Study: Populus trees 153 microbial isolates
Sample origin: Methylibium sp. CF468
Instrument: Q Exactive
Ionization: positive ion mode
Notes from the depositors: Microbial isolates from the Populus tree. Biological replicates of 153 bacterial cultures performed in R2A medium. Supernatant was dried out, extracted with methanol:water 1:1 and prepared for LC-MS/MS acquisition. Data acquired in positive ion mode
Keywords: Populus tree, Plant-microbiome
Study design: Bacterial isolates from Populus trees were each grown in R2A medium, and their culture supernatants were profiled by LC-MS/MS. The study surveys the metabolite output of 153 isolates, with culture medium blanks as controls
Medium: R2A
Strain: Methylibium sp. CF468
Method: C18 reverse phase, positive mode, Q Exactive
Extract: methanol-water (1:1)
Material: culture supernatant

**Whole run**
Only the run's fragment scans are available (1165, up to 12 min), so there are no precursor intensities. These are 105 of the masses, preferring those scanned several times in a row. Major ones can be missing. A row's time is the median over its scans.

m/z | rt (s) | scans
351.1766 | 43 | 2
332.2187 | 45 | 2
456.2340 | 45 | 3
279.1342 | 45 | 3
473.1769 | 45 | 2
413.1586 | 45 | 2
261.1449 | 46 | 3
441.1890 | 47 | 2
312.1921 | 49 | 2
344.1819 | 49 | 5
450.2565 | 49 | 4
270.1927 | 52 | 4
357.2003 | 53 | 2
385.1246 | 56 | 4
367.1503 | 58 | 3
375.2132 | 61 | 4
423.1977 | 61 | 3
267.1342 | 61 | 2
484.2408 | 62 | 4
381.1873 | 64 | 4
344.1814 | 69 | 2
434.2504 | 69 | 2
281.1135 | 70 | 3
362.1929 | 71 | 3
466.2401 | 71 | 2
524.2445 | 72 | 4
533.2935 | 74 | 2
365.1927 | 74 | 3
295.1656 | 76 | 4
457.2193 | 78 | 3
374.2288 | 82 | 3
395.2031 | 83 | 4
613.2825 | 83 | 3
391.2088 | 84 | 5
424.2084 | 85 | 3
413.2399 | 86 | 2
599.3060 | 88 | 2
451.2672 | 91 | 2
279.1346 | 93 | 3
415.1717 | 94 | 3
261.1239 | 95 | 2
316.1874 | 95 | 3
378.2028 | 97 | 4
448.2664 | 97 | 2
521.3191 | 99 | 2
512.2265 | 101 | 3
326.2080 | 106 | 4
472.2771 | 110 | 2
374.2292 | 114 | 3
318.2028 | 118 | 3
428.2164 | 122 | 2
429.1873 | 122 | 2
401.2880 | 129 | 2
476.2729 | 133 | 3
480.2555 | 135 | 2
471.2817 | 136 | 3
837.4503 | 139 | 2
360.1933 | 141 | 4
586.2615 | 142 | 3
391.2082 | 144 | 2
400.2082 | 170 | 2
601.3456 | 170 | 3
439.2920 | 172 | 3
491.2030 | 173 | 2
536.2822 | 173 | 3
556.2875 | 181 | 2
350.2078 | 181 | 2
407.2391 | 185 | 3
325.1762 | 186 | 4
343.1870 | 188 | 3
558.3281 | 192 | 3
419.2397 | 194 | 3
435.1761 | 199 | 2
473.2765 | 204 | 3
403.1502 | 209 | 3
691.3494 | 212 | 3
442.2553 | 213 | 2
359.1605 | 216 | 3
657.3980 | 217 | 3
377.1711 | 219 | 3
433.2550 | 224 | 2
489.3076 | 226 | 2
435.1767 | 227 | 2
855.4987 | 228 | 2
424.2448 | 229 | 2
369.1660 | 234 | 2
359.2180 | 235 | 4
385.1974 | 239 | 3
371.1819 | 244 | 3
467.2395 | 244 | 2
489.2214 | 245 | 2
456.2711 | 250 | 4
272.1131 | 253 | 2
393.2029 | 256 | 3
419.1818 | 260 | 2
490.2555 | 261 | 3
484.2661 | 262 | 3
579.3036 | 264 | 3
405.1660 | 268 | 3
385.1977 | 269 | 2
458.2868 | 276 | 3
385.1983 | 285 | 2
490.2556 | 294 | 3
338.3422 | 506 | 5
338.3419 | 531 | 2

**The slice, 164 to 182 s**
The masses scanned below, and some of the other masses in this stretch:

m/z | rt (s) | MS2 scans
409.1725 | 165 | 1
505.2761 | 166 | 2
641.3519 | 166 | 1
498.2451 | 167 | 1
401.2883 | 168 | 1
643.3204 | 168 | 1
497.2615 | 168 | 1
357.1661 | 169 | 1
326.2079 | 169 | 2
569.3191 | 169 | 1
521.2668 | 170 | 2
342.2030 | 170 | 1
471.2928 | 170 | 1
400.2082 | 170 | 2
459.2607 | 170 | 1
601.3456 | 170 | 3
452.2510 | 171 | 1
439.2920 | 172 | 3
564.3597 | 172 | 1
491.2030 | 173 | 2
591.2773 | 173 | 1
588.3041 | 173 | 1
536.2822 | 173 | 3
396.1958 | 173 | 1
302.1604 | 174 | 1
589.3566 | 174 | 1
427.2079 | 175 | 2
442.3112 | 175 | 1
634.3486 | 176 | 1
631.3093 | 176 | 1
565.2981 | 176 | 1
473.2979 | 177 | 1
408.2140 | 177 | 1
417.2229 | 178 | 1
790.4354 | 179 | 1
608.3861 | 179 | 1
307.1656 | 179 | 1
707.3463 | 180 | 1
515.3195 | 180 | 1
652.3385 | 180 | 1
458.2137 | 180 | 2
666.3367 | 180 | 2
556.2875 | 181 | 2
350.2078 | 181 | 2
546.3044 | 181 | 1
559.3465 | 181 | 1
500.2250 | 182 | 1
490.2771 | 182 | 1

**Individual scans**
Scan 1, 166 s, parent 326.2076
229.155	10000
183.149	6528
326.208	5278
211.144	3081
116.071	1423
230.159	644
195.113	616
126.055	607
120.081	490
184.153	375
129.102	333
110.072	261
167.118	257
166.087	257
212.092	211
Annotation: Likely formula C16H27N3O4 ([M+H]+, ion C16H28N3O4+). Estimated probability 1.00.
Annotated peaks:
- 116.071 C5H10NO2+
- 126.055 C6H8NO2+
- 183.149 C10H19N2O+
- 195.113 C10H15N2O2+
- 211.144 C11H19N2O2+
- 229.155 C11H21N2O3+
- 326.208 C16H28N3O4+ precursor
Candidates for C16H27N3O4 [M+H]+, with the chance of each:
- Pro-Ile-Pro, CCC(C)C(NC(=O)C1CCCN1)C(=O)N1CCCC1C(=O)O, p=0.20
- Pro-Pro-Ile, CCC(C)C(NC(=O)C1CCCN1C(=O)C1CCCN1)C(=O)O, p=0.11
- Pro-Leu-Pro, CC(C)CC(NC(=O)C1CCCN1)C(=O)N1CCCC1C(=O)O, p=0.08
- Pro-Pro-Leu, CC(C)CC(NC(=O)C1CCCN1C(=O)C1CCCN1)C(=O)O, p=0.05
- other, p=0.56

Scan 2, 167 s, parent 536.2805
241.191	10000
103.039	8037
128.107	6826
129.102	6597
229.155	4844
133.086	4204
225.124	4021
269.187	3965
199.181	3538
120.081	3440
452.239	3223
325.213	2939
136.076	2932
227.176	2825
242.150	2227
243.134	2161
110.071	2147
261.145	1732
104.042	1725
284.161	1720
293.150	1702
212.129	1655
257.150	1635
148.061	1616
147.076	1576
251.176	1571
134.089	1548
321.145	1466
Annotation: Best ion formula, uncertain: C23H42N3O11+. A better scan would help confirm this. Estimated probability 0.67.
Annotated peaks:
- 103.039 C4H7O3+
- 110.071 C5H8N3+
- 128.107 C7H14NO+
- 133.086 C6H13O3+
- 147.076 C5H11N2O3+
- 148.061 C5H10NO4+
- 199.181 C11H23N2O+
- 212.129 C11H18NO3+
- 225.124 C11H17N2O3+
- 227.176 C12H23N2O2+
- 229.155 C11H21N2O3+
- 241.191 C13H25N2O2+
- 242.150 C11H20N3O3+
- 243.134 C11H19N2O4+
- 251.176 C14H23N2O2+
- 257.150 C12H21N2O4+
- 261.145 C11H21N2O5+
- 269.187 C14H25N2O3+
- 284.161 C13H22N3O4+
- 293.150 C15H21N2O4+
- 325.213 C17H29N2O4+
- 452.239 C22H34N3O7+

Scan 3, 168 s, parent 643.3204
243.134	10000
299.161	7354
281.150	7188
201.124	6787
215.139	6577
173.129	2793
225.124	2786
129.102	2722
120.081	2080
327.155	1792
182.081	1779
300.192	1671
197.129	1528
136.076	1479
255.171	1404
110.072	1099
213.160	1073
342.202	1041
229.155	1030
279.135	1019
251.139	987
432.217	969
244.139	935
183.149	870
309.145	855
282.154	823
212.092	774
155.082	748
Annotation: Small ions: 173.129 C8H17N2O2+, 155.082 C7H11N2O2+, 110.072 C5H8N3+. Formula: undetermined. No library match.

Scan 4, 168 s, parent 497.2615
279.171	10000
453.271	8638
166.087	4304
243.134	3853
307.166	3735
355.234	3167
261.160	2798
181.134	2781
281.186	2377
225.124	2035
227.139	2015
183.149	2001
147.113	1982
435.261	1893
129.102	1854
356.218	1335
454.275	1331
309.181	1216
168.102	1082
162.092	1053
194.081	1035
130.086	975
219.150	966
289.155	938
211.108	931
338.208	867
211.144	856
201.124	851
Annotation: Best ion formula, uncertain: C23H37N4O8+. Another ion of the same compound would help confirm this. Estimated probability 0.63.
Annotated peaks:
- 130.086 C6H12NO2+
- 147.113 C6H15N2O2+
- 162.092 C10H12NO+
- 166.087 C9H12NO2+
- 168.102 C9H14NO2+
- 181.134 C10H17N2O+
- 183.149 C10H19N2O+
- 194.081 C10H12NO3+
- 201.124 C9H17N2O3+
- 211.108 C10H15N2O3+
- 211.144 C11H19N2O2+
- 219.150 C13H19N2O+
- 225.124 C11H17N2O3+
- 227.139 C11H19N2O3+
- 243.134 C11H19N2O4+
- 261.160 C15H21N2O2+
- 279.171 C15H23N2O3+
- 281.186 C15H25N2O3+
- 289.155 C16H21N2O3+
- 307.166 C16H23N2O4+
- 309.181 C16H25N2O4+
- 338.208 C17H28N3O4+
- 356.218 C17H30N3O5+
- 435.261 C22H35N4O5+
- 453.271 C22H37N4O6+

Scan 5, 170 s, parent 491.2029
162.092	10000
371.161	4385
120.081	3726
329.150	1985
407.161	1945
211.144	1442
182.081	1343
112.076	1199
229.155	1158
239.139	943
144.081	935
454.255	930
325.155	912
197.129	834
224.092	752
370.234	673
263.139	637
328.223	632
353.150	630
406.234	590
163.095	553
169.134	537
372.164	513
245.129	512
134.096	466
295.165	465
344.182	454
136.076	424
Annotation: Likely formula C24H30N2O9 ([M+H]+, ion C24H31N2O9+). Estimated probability 0.70.
Annotated peaks:
- 112.076 C6H10NO+
- 134.096 C9H12N+
- 144.081 C10H10N+
- 162.092 C10H12NO+
- 169.134 C9H17N2O+
- 182.081 C9H12NO3+
- 197.129 C10H17N2O2+
- 211.144 C11H19N2O2+
- 224.092 C11H14NO4+
- 229.155 C11H21N2O3+
- 239.139 C12H19N2O3+
- 245.129 C14H17N2O2+
- 263.139 C14H19N2O3+
- 295.165 C15H23N2O4+
- 325.155 C19H21N2O3+
- 329.150 C18H21N2O4+
- 353.150 C20H21N2O4+
- 371.161 C20H23N2O5+
- 407.161 C23H23N2O5+

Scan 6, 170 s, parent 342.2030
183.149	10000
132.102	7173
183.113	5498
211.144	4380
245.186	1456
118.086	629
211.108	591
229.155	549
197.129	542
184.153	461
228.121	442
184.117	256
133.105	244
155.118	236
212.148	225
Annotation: Likely formula C16H27N3O5 ([M+H]+, ion C16H28N3O5+). Estimated probability 0.80.
Annotated peaks:
- 118.086 C5H12NO2+
- 132.102 C6H14NO2+
- 183.113 C9H15N2O2+
- 183.149 C10H19N2O+
- 197.129 C10H17N2O2+
- 211.108 C10H15N2O3+
- 211.144 C11H19N2O2+
- 229.155 C11H21N2O3+
- 245.186 C12H25N2O3+

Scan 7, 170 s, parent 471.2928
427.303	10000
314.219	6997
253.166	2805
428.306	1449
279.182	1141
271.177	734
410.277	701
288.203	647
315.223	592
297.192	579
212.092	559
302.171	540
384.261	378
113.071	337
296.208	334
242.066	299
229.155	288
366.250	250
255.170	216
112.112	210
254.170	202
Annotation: Neutral losses: CO2 to 427.303. Formula: undetermined. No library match.

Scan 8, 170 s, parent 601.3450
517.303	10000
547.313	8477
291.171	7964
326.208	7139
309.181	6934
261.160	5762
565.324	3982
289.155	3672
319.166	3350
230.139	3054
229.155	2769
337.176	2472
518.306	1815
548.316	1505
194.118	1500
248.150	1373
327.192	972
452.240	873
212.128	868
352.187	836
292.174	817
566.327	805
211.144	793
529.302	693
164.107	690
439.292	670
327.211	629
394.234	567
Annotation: Likely formula C28H48N4O10 ([M+H]+, ion C28H49N4O10+). Estimated probability 0.72.
Annotated peaks:
- 164.107 C10H14NO+
- 194.118 C11H16NO2+
- 211.144 C11H19N2O2+
- 212.128 C11H18NO3+
- 229.155 C11H21N2O3+
- 230.139 C11H20NO4+
- 248.150 C11H22NO5+
- 261.160 C15H21N2O2+
- 289.155 C16H21N2O3+
- 291.171 C16H23N2O3+
- 309.181 C16H25N2O4+
- 319.166 C17H23N2O4+
- 326.208 C16H28N3O4+
- 327.192 C16H27N2O5+
- 337.176 C17H25N2O5+
- 352.187 C17H26N3O5+
- 394.234 C20H32N3O5+
- 439.292 C22H39N4O5+
- 452.240 C22H34N3O7+
- 547.313 C28H43N4O7+
- 565.324 C28H45N4O8+

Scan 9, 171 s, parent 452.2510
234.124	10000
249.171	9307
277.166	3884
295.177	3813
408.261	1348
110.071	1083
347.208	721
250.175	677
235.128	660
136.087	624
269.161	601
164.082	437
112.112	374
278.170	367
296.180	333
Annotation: Best ion formula, uncertain: C21H34N5O6+. Estimated probability 0.60.
Annotated peaks:
- 110.071 C5H8N3+
- 164.082 C8H10N3O+
- 234.124 C12H16N3O2+
- 249.171 C13H21N4O+
- 269.161 C12H21N4O3+
- 277.166 C14H21N4O2+
- 295.177 C14H23N4O3+
- 347.208 C18H27N4O3+
- 408.261 C20H34N5O4+

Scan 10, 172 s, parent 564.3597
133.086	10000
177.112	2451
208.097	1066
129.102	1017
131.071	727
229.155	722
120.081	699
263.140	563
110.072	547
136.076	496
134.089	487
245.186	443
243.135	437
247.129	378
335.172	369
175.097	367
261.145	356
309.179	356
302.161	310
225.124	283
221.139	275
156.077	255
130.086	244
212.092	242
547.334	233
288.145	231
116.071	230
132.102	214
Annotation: Likely dodecaethylene glycol, OCCOCCOCCOCCOCCOCCOCCOCCOCCOCCOCCOCCO (C24H50O13, [M+NH4]+). Estimated probability 0.81. Likely class: Organooxygen compounds.
Annotated peaks:
- 131.071 C6H11O3+
- 133.086 C6H13O3+ (piece *CCOCCOCCO)
- 177.112 C8H17O4+ (piece *CCOCCOCCOCCO)
- 208.097 C11H14NO3+
Candidates for C24H50O13 [M+NH4]+, with the chance of each:
- dodecaethylene glycol, OCCOCCOCCOCCOCCOCCOCCOCCOCCOCCOCCOCCO, p=0.81
- OCCOCCOCCOCCOCCOCCCCOCCOCCOCCOCCOCCOO, p=0.04
- other, p=0.15

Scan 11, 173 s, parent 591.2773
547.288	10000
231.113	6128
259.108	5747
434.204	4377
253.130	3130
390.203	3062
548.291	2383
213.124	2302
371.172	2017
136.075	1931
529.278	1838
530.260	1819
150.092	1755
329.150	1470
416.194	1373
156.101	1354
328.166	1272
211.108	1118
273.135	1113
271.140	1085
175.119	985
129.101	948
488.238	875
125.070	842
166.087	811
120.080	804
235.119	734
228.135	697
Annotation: Best ion formula, uncertain: C29H44NaO11+. The call may need more than this one scan.

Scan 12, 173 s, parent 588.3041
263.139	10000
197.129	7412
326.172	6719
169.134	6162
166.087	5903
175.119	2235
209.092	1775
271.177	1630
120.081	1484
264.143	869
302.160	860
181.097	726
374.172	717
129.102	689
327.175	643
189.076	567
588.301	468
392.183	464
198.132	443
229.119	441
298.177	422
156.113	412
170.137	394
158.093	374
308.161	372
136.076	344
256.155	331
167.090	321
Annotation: Likely CC(C)C(NC(=O)C1CCCN1)C(=O)NC(CCC(=O)O)C(=O)N1CCCC1C(=O)NC(Cc1ccccc1)C(=O)O or a close isomer (C29H41N5O8, [M+H]+). Estimated probability 0.79. Likely class: Polypeptides.
Annotated peaks:
- 156.113 C7H14N3O+
- 166.087 C9H12NO2+
- 169.134 C9H17N2O+
- 175.119 C6H15N4O2+
- 181.097 C9H13N2O2+
- 189.076 C8H13O5+
- 197.129 C10H17N2O2+
- 209.092 C10H13N2O3+
- 229.119 C10H17N2O4+
- 263.139 C14H19N2O3+
- 271.177 C12H23N4O3+
- 298.177 C14H24N3O4+
- 302.160 C14H24NO6+
- 326.172 C15H24N3O5+
- 374.172 C19H24N3O5+
- 392.183 C19H26N3O6+
- 588.301 C29H42N5O8+ precursor

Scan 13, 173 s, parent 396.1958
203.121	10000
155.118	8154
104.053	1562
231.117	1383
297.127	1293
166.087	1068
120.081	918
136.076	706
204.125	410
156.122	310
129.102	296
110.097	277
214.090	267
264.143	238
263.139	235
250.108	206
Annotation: Likely Val-Met-Phe, CSCCC(NC(=O)C(N)C(C)C)C(=O)NC(Cc1ccccc1)C(=O)O or a close isomer (C19H29N3O4S, [M+H]+). Estimated probability 0.72. Likely class: Polypeptides.
Annotated peaks:
- 104.053 C4H10NS+
- 155.118 C8H15N2O+
- 166.087 C9H12NO2+
- 203.121 C9H19N2OS+
- 297.127 C14H21N2O3S+

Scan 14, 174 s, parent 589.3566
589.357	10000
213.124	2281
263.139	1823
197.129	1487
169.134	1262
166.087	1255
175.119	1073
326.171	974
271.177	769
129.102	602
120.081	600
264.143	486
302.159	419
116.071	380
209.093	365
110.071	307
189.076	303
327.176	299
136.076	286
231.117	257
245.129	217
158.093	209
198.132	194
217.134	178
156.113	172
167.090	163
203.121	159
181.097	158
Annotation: Likely formula C26H48N6O9 ([M+H]+, ion C26H49N6O9+). A better scan would help confirm this. Estimated probability 0.83.
Annotated peaks:
- 110.071 C5H8N3+
- 116.071 C5H10NO2+
- 156.113 C7H14N3O+
- 158.093 C6H12N3O2+
- 166.087 C9H12NO2+
- 169.134 C9H17N2O+
- 175.119 C6H15N4O2+
- 181.097 C9H13N2O2+
- 189.076 C8H13O5+
- 197.129 C10H17N2O2+
- 209.093 C10H13N2O3+
- 213.124 C10H17N2O3+
- 217.134 C13H17N2O+
- 231.117 C18H15+
- 245.129 C14H17N2O2+
- 263.139 C14H19N2O3+
- 271.177 C12H23N4O3+
- 302.159 C12H22N4O5+•
- 326.171 C15H24N3O5+
- 589.357 C26H49N6O9+ precursor
Candidates for C26H48N6O9 [M+H]+, with the chance of each:
- CC(=O)N(O)CCCCCNC(=O)CCC(=O)N(O)CCCCCNC(=O)CCC(=O)N(O)CCCCCNC=O, p=0.12
- CC(=O)NCCCCN(O)C(=O)CCC(=O)NCCCCCN(O)C(=O)CCC(=O)NCCCCCN(O)C(C)=O (in silico), p=0.03
- other, p=0.85

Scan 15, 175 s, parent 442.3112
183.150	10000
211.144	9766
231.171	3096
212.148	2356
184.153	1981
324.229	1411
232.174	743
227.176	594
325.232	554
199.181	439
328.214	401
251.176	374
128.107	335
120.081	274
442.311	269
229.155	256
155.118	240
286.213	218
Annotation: Ranked ion formulas (unconfirmed): C23H44N3O3S+, score 0.09. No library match.

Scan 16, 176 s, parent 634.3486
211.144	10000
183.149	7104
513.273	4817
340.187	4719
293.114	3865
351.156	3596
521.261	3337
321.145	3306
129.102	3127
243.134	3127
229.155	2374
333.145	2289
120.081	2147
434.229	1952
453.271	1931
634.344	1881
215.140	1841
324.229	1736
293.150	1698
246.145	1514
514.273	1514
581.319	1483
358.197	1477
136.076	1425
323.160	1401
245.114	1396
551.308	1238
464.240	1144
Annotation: Ranked ion formulas (unconfirmed): C36H48N3O7+, score 0.08. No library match.

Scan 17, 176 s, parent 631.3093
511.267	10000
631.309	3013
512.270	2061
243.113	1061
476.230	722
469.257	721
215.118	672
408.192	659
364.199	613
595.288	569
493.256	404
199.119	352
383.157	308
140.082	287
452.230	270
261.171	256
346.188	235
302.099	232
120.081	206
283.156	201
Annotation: Best ion formula, uncertain: C30H43N6O9+. Estimated probability 0.67.
Annotated peaks:
- 215.118 C13H15N2O+
- 243.113 C14H15N2O2+
- 408.192 C23H26N3O4+
- 469.257 C24H33N6O4+
- 476.230 C25H34NO8+
- 595.288 C30H39N6O7+
- 631.309 C30H43N6O9+ precursor

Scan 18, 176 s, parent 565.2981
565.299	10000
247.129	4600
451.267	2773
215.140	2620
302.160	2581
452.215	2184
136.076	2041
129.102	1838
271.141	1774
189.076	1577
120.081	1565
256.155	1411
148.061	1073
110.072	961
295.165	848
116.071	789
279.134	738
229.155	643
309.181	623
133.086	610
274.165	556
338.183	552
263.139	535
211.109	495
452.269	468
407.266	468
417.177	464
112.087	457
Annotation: Likely formula C26H40N6O8 ([M+H]+, ion C26H41N6O8+). Estimated probability 0.75.
Annotated peaks:
- 110.072 C5H8N3+
- 112.087 C5H10N3+
- 116.071 C5H10NO2+
- 133.086 C6H13O3+
- 148.061 C5H10NO4+
- 189.076 C8H13O5+
- 211.109 C10H15N2O3+
- 215.140 C10H19N2O3+
- 229.155 C11H21N2O3+
- 247.129 C10H19N2O5+
- 256.155 C13H22NO4+
- 263.139 C14H19N2O3+
- 271.141 C11H19N4O4+
- 274.165 C13H24NO5+
- 279.134 C14H19N2O4+
- 295.165 C15H23N2O4+
- 309.181 C16H25N2O4+
- 338.183 C15H24N5O4+
- 417.177 C20H25N4O6+
- 451.267 C21H35N6O5+
- 452.215 C20H30N5O7+
- 565.299 C26H41N6O8+ precursor

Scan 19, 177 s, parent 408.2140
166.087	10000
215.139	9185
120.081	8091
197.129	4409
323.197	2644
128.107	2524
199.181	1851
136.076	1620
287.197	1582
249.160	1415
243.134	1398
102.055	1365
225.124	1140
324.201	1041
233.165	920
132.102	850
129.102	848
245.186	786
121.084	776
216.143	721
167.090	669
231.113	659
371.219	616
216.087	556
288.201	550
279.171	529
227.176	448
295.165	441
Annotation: [M+H]+ of C20H29N3O6; a weak lead is Glu-Leu-Phe, CC(C)CC(NC(=O)C(N)CCC(=O)O)C(=O)NC(Cc1ccccc1)C(=O)O or something close to it. Estimated probability 0.52. Likely class: Polypeptides.
Annotated peaks:
- 102.055 C4H8NO2+
- 128.107 C7H14NO+
- 132.102 C6H14NO2+
- 166.087 C9H12NO2+
- 197.129 C10H17N2O2+
- 199.181 C11H23N2O+
- 215.139 C10H19N2O3+
- 216.087 C9H14NO5+
- 225.124 C11H17N2O3+
- 227.176 C12H23N2O2+
- 231.113 C13H15N2O2+
- 233.165 C14H21N2O+
- 243.134 C11H19N2O4+
- 245.186 C12H25N2O3+
- 249.160 C14H21N2O2+
- 279.171 C15H23N2O3+
- 287.197 C14H27N2O4+
- 295.165 C15H23N2O4+
- 323.197 C17H27N2O4+
Candidates for C20H29N3O6 [M+H]+, with the chance of each:
- Glu-Leu-Phe, CC(C)CC(NC(=O)C(N)CCC(=O)O)C(=O)NC(Cc1ccccc1)C(=O)O, p=0.27
- other, p=0.73

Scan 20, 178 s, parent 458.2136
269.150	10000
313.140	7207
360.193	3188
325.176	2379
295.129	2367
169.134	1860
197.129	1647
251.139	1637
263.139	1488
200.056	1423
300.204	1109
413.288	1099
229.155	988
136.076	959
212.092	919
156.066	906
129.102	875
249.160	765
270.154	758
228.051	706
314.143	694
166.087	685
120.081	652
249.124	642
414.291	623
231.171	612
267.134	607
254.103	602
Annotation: Likely formula C20H31N3O9 ([M+H]+, ion C20H32N3O9+). Estimated probability 0.72.
Annotated peaks:
- 156.066 C7H10NO3+
- 166.087 C9H12NO2+
- 169.134 C9H17N2O+
- 197.129 C10H17N2O2+
- 200.056 C8H10NO5+
- 212.092 C10H14NO4+
- 228.051 C9H10NO6+
- 229.155 C11H21N2O3+
- 231.171 C11H23N2O3+
- 249.124 C13H17N2O3+
- 249.160 C14H21N2O2+
- 251.139 C13H19N2O3+
- 254.103 C12H16NO5+
- 263.139 C14H19N2O3+
- 267.134 C13H19N2O4+
- 269.150 C13H21N2O4+
- 295.129 C14H19N2O5+
- 313.140 C14H21N2O6+
- 325.176 C16H25N2O5+
- 360.193 C19H26N3O4+

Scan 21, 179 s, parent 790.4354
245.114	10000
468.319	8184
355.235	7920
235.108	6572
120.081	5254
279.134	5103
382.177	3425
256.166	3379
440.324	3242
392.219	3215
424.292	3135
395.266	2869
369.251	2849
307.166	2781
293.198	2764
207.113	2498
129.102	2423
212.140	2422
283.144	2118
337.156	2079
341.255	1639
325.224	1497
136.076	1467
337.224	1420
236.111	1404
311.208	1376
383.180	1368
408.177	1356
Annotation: Best ion formula, uncertain: C38H60N7O11+. The call may need more than this one scan. Estimated probability 0.52.
Annotated peaks:
- 207.113 C11H15N2O2+
- 212.140 C10H18N3O2+
- 235.108 C12H15N2O3+
- 245.114 C10H17N2O5+
- 256.166 C12H22N3O3+
- 279.134 C14H19N2O4+
- 283.144 C17H19N2O2+
- 293.198 C15H25N4O2+
- 307.166 C16H23N2O4+
- 311.208 C15H27N4O3+
- 337.156 C20H21N2O3+
- 337.224 C17H29N4O3+
- 341.255 C17H33N4O3+
- 355.235 C17H31N4O4+
- 369.251 C18H33N4O4+
- 395.266 C20H35N4O4+

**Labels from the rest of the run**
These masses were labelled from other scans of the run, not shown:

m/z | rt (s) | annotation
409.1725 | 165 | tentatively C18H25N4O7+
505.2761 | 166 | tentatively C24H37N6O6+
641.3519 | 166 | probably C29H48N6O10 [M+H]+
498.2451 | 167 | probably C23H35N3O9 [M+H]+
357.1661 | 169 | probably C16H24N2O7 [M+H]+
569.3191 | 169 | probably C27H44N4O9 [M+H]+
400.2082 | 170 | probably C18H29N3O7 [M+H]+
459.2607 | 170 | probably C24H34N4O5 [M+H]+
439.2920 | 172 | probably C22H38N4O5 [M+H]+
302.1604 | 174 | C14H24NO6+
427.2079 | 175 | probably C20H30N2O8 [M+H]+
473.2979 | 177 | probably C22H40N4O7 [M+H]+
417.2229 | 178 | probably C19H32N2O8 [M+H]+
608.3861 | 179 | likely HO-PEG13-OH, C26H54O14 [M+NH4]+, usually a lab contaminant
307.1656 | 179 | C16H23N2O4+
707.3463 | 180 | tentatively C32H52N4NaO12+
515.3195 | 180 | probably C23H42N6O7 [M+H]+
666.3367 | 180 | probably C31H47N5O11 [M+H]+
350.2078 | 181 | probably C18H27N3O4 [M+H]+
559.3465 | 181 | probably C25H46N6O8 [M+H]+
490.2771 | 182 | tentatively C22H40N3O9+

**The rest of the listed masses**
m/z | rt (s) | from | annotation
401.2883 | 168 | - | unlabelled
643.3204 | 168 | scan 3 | unlabelled
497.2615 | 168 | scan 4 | tentatively C23H37N4O8+
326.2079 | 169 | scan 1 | probably C16H27N3O4 [M+H]+
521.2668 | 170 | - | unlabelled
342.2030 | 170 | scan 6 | probably C16H27N3O5 [M+H]+
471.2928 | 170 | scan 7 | unlabelled
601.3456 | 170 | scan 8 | probably C28H48N4O10 [M+H]+
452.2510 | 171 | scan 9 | tentatively C21H34N5O6+
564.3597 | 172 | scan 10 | likely dodecaethylene glycol, C24H50O13 [M+NH4]+, usually a lab contaminant
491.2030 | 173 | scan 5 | probably C24H30N2O9 [M+H]+
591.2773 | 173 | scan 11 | tentatively C29H44NaO11+
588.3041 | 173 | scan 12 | likely CC(C)C(NC(=O)C1CCCN1)C(=O)NC(CCC(=O)O)C(=O)N1CCCC1C(=O)NC(Cc1ccccc1)C(=O)O or an isomer, C29H41N5O8 [M+H]+
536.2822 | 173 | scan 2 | tentatively C23H42N3O11+
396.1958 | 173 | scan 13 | likely Val-Met-Phe or an isomer, C19H29N3O4S [M+H]+
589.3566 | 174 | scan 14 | probably C26H48N6O9 [M+H]+
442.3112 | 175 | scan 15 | unlabelled
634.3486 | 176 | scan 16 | unlabelled
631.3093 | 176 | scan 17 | tentatively C30H43N6O9+
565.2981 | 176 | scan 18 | probably C26H40N6O8 [M+H]+
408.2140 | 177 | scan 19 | tentatively Glu-Leu-Phe or an isomer, C20H29N3O6 [M+H]+
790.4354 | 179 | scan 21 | tentatively C38H60N7O11+
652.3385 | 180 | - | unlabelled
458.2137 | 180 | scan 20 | probably C20H31N3O9 [M+H]+
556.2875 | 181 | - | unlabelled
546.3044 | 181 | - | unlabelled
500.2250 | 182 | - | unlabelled